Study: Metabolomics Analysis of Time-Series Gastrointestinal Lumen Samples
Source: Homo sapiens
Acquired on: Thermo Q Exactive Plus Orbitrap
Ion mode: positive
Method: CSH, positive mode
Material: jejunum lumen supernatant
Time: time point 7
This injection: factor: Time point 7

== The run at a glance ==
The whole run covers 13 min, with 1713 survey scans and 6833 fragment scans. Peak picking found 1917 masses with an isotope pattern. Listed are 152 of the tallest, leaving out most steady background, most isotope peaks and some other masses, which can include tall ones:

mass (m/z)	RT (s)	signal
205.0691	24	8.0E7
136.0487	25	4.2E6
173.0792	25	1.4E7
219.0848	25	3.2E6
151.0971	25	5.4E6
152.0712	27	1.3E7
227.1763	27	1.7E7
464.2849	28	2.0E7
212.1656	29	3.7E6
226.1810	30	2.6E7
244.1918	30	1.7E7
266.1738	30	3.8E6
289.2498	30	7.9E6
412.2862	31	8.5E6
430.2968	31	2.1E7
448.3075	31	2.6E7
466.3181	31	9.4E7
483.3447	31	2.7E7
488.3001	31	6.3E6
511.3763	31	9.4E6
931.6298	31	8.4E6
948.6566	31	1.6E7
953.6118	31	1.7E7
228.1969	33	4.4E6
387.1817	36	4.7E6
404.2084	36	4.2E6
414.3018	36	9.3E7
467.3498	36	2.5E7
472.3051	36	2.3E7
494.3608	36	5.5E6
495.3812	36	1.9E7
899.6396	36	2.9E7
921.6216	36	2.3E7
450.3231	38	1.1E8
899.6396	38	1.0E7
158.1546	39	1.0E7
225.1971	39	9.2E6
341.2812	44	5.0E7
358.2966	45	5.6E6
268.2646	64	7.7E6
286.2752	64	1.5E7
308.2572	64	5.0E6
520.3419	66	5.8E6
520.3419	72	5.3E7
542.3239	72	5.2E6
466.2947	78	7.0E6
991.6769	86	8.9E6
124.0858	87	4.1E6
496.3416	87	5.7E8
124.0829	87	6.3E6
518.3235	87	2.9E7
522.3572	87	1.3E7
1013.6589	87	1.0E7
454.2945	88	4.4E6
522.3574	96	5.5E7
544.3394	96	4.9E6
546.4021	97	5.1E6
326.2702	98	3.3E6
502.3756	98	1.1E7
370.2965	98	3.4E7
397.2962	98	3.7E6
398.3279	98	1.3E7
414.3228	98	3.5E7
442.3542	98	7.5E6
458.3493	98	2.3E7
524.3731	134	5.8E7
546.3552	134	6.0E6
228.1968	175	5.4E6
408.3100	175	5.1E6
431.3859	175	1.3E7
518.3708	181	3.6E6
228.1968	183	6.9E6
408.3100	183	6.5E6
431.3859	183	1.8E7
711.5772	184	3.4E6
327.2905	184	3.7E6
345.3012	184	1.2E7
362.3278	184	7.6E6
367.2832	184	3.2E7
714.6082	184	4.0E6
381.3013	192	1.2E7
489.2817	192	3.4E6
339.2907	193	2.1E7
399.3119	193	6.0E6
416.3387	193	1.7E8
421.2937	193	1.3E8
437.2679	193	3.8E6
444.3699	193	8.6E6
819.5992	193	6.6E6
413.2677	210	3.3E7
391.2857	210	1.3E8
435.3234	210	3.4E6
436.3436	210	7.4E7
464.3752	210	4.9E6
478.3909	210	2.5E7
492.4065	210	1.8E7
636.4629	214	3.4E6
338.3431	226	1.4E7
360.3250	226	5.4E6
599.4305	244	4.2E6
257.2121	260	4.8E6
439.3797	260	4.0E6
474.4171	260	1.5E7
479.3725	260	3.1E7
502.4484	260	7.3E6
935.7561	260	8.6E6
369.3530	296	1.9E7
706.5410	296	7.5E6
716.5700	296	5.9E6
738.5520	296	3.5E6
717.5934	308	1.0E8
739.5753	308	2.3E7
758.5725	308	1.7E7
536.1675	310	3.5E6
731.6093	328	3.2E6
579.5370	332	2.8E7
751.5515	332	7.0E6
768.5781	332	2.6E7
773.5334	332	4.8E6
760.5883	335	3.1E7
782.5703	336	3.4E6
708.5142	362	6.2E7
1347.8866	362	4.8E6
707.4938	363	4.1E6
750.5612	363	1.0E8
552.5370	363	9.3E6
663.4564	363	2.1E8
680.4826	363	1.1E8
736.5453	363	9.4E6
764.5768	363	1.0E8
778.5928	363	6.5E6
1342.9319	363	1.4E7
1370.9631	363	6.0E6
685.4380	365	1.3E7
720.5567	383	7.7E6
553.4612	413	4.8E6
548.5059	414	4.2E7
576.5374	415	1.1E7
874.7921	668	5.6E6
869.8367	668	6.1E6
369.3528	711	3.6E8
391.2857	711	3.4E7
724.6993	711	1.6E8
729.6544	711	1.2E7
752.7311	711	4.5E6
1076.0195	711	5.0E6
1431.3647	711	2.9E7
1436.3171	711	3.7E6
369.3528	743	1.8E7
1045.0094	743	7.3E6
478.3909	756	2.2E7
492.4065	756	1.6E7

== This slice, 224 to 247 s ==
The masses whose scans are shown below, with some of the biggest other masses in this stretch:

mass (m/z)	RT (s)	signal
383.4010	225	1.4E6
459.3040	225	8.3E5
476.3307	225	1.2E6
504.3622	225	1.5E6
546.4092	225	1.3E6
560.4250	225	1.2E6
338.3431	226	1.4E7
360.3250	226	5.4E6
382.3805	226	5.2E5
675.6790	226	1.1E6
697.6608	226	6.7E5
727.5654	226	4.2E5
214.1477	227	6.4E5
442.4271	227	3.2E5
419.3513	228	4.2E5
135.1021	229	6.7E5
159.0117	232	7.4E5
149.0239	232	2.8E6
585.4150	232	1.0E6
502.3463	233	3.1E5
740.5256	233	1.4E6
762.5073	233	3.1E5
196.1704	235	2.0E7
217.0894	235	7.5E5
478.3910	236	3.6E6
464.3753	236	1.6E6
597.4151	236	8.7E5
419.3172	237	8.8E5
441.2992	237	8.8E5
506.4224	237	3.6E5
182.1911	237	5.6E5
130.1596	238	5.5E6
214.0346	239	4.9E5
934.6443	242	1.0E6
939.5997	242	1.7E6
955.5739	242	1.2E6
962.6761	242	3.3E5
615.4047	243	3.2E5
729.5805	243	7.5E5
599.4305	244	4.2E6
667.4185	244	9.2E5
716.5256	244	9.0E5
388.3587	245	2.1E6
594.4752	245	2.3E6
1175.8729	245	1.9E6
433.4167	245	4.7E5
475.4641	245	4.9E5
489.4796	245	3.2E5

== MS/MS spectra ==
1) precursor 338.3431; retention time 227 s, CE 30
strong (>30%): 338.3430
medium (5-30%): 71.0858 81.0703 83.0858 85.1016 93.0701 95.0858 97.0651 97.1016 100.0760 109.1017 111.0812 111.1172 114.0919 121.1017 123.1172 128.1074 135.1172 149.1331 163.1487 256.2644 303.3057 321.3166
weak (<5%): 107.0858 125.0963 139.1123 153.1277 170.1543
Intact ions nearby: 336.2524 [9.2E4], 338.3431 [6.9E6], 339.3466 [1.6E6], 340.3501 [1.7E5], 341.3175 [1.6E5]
FA 22:1 amide, C22H43NO, [M+H]+ (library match). The chain is known only by its carbons and double bonds.
Peak assignments: m/z 338.3430 C22H44NO+ precursor; m/z 321.3166 C22H41O+ loss of NH3; m/z 303.3057 C22H39+ loss of H2O + NH3; m/z 170.1543 C10H20NO+; m/z 163.1487 C12H19+; m/z 153.1277 C10H17O+; m/z 149.1331 C11H17+; m/z 139.1123 C9H15O+; m/z 135.1172 C10H15+; m/z 128.1074 C7H14NO+; m/z 125.0963 C8H13O+; m/z 123.1172 C9H15+; m/z 121.1017 C9H13+; m/z 114.0919 C6H12NO+; m/z 111.1172 C8H15+; m/z 111.0812 C7H11O+; m/z 109.1017 C8H13+; m/z 107.0858 C8H11+; m/z 100.0760 C5H10NO+; m/z 97.1016 C7H13+; m/z 97.0651 C6H9O+; m/z 95.0858 C7H11+; m/z 93.0701 C7H9+; m/z 85.1016 C6H13+; m/z 83.0858 C6H11+; m/z 81.0703 C6H9+; m/z 71.0858 C5H11+

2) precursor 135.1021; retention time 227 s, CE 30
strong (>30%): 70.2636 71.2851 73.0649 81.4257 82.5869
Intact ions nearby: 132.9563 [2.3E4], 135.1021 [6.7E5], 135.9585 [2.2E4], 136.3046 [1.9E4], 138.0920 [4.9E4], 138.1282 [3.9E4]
Ion formula C6H15O3+; adduct and structure open. This scan alone may not settle the call. Some main peaks are unassigned, so the spectrum may be mixed.

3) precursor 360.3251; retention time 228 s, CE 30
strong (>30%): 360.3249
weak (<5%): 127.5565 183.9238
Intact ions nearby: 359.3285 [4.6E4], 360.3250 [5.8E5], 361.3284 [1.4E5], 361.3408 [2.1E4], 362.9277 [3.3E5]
Comes out with scan 1, and the two masses fit one molecule, C22H43NO, as [M+H]+ there and [M+Na]+ here. That would make the ion C22H43NNaO+.

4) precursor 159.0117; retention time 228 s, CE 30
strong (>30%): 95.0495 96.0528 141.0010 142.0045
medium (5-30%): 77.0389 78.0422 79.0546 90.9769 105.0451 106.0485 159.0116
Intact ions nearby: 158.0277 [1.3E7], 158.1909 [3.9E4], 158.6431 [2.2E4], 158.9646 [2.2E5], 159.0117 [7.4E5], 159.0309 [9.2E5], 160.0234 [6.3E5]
Ion formula C6H7O3S+; adduct and structure open. Some main peaks are unassigned, so the spectrum may be mixed. The spectrum may be mixed.

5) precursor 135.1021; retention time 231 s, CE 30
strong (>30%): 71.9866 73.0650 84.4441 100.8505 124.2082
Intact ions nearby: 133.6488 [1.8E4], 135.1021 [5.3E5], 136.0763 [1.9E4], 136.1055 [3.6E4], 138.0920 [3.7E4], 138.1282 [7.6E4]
Ion C6H15O3+, likely [M+H]+ of C6H14O3; structure open. Some main peaks are unassigned, so the spectrum may be mixed.

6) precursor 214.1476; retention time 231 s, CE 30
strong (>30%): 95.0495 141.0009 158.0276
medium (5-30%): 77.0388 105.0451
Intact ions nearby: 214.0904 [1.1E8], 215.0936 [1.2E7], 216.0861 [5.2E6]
No annotation. The spectrum may be mixed.

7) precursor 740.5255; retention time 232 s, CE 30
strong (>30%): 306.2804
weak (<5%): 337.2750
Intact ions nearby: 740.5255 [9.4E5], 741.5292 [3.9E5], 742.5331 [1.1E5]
Tentatively LNAPE 18:2/N-18:2, CCCCCC=CCC=CCCCCCCCC(=O)NCCOP(=O)(O)OCC(O)COC(=O)CCCCCCCC=CCC=CCCCCC or a related isomer (C41H74NO8P, [M+H]+).
Peak assignments: m/z 306.2804 C20H36NO+
Possible structures for C41H74NO8P [M+H]+ (probability): LNAPE 18:2/N-18:2, CCCCCC=CCC=CCCCCCCCC(=O)NCCOP(=O)(O)OCC(O)COC(=O)CCCCCCCC=CCC=CCCCCC, p=0.15; something else, p=0.85

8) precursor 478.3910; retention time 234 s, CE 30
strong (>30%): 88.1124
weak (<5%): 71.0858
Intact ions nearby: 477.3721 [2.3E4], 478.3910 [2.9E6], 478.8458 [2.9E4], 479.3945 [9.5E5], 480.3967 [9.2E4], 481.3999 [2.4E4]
Ion formula probably C29H52NO4+.
Peak assignments: m/z 88.1124 C5H14N+

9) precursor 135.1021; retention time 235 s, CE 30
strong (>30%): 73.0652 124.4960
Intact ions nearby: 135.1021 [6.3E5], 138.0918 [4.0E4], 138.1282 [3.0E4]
Ion C6H15O3+, likely [M+H]+ of C6H14O3; structure open. This scan alone may not settle the call.
Peak assignments: m/z 73.0652 C4H9O+ loss of C2H6O2
Possible structures for C6H14O3 [M+H]+ (probability): 2-(2-Ethoxyethoxy)ethanol, CCOCCOCCO, p=0.28; something else, p=0.72

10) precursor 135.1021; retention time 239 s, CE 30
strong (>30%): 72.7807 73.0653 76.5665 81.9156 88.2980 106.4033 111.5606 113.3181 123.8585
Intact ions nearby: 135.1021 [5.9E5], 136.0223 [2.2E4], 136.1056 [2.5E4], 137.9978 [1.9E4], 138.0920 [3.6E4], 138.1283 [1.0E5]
Ion formula C6H15O3+; adduct and structure open. Some main peaks are unassigned, so the spectrum may be mixed.

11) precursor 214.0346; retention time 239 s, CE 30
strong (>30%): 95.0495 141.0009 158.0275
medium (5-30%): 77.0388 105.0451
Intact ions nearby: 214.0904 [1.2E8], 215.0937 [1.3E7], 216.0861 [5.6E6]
Unassigned. The spectrum may be mixed.

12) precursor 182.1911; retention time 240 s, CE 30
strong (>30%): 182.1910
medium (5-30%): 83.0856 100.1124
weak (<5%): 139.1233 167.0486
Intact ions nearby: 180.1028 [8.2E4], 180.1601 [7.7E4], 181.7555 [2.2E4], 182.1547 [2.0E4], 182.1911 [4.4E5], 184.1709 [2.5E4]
Ion formula C12H24N+; adduct and structure open.
Peak assignments: m/z 182.1910 C12H24N+ precursor; m/z 100.1124 C6H14N+ loss of C6H10; m/z 83.0856 C6H11+ loss of C6H13N

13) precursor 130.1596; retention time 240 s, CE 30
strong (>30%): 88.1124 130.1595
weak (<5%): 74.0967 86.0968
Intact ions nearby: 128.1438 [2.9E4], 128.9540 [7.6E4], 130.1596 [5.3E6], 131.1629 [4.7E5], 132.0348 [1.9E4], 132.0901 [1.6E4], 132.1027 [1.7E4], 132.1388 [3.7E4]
Ion formula C8H20N+; adduct and structure open.
Peak assignments: m/z 130.1595 C8H20N+ precursor; m/z 88.1124 C5H14N+ loss of C3H6; m/z 74.0967 C4H12N+ loss of C4H8

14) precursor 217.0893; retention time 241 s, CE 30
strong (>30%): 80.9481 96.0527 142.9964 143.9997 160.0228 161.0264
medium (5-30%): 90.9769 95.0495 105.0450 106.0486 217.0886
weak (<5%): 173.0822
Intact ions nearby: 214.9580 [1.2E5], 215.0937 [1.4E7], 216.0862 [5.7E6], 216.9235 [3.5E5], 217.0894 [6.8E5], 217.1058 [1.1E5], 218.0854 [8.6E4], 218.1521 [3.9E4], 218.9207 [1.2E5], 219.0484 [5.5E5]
Neutral losses: C4H8 to 161.0264. Small ions: 95.0495 C6H7O+.

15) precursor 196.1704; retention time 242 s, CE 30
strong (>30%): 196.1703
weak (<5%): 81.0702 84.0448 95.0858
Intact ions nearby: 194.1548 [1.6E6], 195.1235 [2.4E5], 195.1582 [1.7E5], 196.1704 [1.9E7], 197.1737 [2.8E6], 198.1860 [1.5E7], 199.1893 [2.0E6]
Ion formula C12H22NO+; adduct and structure open.
Peak assignments: m/z 196.1703 C12H22NO+ precursor; m/z 95.0858 C7H11+; m/z 84.0448 C4H6NO+; m/z 81.0702 C6H9+

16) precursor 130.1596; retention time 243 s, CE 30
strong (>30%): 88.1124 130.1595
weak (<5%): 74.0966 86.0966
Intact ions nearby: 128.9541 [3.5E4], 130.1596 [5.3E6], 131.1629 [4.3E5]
Ion formula C8H20N+; adduct and structure open. Likely class: Organonitrogen compounds.
Peak assignments: m/z 130.1595 C8H20N+ precursor; m/z 88.1124 C5H14N+ loss of C3H6; m/z 74.0966 C4H12N+ loss of C4H8

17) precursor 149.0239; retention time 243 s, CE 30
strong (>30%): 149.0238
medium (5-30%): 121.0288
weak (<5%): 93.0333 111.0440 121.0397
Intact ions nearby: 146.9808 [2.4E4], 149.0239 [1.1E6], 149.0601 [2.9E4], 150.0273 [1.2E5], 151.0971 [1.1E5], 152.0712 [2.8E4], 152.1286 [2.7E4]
Ion formula C8H5O3+; adduct and structure open. Possibly formed in the source.
Peak assignments: m/z 149.0238 C8H5O3+ precursor; m/z 121.0288 C7H5O2+ loss of CO; m/z 93.0333 C6H5O+ loss of C2O2

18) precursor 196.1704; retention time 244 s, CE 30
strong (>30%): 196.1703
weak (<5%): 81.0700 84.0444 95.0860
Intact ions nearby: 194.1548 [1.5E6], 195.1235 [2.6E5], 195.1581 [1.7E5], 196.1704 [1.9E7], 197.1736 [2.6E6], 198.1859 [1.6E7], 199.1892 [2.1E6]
Ion formula C12H22NO+; adduct and structure open.
Peak assignments: m/z 196.1703 C12H22NO+ precursor; m/z 95.0860 C7H11+; m/z 84.0444 C4H6NO+; m/z 81.0700 C6H9+

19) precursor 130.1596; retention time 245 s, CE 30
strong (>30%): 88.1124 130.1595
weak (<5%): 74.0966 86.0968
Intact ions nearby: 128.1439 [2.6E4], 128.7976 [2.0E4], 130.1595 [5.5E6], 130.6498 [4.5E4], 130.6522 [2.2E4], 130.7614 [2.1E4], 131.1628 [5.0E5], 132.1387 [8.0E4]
Ion formula C8H20N+; adduct and structure open.
Peak assignments: m/z 130.1595 C8H20N+ precursor; m/z 88.1124 C5H14N+ loss of C3H6; m/z 74.0966 C4H12N+ loss of C4H8

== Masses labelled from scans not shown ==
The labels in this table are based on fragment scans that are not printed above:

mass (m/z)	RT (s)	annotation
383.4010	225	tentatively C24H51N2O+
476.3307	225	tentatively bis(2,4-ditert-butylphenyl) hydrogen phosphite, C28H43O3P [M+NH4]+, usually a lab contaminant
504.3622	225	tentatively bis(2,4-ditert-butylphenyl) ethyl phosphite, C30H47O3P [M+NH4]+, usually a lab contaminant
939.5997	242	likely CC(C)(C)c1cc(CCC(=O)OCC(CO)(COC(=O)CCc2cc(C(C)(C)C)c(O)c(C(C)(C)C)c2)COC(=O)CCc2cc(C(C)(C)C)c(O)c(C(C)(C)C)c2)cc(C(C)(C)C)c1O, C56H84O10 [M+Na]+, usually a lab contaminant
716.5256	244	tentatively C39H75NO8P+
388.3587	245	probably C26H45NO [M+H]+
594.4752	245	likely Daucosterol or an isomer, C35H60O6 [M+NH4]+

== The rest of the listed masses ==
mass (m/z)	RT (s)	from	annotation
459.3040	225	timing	probably [M+H]+ of the molecule that gives 476.3307 (C28H43O3P), usually a lab contaminant
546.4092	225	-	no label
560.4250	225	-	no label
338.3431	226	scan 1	putatively FA 22:1 amide, C22H43NO [M+H]+, usually a lab contaminant
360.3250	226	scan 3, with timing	probably [M+Na]+ of the molecule that gives 338.3431 (putatively FA 22:1 amide), usually a lab contaminant
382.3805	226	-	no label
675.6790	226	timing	probably [2M+H]+ of the molecule that gives 338.3431 (putatively FA 22:1 amide), usually a lab contaminant
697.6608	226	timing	probably [2M+Na]+ of the molecule that gives 338.3431 (putatively FA 22:1 amide), usually a lab contaminant
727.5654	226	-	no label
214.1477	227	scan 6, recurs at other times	no label (perhaps background, or a peak's tail)
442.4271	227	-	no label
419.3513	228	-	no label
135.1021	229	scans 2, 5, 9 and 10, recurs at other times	probably C6H14O3 [M+H]+ (the spectrum may be mixed) (perhaps background, or a peak's tail)
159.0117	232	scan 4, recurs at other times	probably C6H7O3S+ (the spectrum may be mixed) (perhaps background, or a peak's tail)
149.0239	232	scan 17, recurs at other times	C8H5O3+ (perhaps background, or a peak's tail)
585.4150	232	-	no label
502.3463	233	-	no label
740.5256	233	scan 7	tentatively LNAPE 18:2/N-18:2 or an isomer, C41H74NO8P [M+H]+
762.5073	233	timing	probably [M+Na]+ of the molecule that gives 740.5256 (tentatively LNAPE 18:2/N-18:2 or an isomer)
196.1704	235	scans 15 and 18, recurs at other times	C12H22NO+ (perhaps background, or a peak's tail)
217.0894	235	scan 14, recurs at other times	no label (perhaps background, or a peak's tail)
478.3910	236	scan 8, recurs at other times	tentatively C29H52NO4+ (perhaps background, or a peak's tail)
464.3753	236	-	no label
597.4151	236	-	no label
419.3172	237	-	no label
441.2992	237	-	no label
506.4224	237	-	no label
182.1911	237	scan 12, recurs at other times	C12H24N+ (perhaps background, or a peak's tail)
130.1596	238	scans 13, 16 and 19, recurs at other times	C8H20N+ (perhaps background, or a peak's tail)
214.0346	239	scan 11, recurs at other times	no label (perhaps background, or a peak's tail)
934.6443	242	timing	probably [M+NH4]+ of the molecule that gives 939.5997 (C56H84O10), usually a lab contaminant
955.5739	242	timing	probably [M+K]+ of the molecule that gives 939.5997 (C56H84O10), usually a lab contaminant
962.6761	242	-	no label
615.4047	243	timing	probably [M+K]+ of the molecule that gives 594.4752 (likely Daucosterol or an isomer)
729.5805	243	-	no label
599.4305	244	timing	probably [M+Na]+ of the molecule that gives 594.4752 (likely Daucosterol or an isomer)
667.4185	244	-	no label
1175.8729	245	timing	probably [2M+Na]+ of the molecule that gives 594.4752 (likely Daucosterol or an isomer)
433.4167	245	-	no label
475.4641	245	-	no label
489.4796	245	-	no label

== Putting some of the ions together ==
- At 225 s, 2 masses probably come from one molecule, tentatively bis(2,4-ditert-butylphenyl) hydrogen phosphite (C28H43O3P), usually a lab contaminant: 476.3307 [M+NH4]+ and 459.3040 [M+H]+.
- At 226 s, 4 masses probably come from one molecule, putatively FA 22:1 amide (C22H43NO), usually a lab contaminant: 338.3431 [M+H]+, 360.3250 [M+Na]+, 675.6790 [2M+H]+ and 697.6608 [2M+Na]+.
- At 233 s, 2 masses probably come from one molecule, tentatively LNAPE 18:2/N-18:2 or an isomer (C41H74NO8P): 740.5256 [M+H]+ and 762.5073 [M+Na]+.
- At 242 s, 3 masses probably come from one molecule, likely CC(C)(C)c1cc(CCC(=O)OCC(CO)(COC(=O)CCc2cc(C(C)(C)C)c(O)c(C(C)(C)C)c2)COC(=O)CCc2cc(C(C)(C)C)c(O)c(C(C)(C)C)c2)cc(C(C)(C)C)c1O (C56H84O10), usually a lab contaminant: 939.5997 [M+Na]+, 934.6443 [M+NH4]+ and 955.5739 [M+K]+.
- At 245 s, 4 masses probably come from one molecule, likely Daucosterol or an isomer (C35H60O6): 594.4752 [M+NH4]+, 599.4305 [M+Na]+, 615.4047 [M+K]+ and 1175.8729 [2M+Na]+.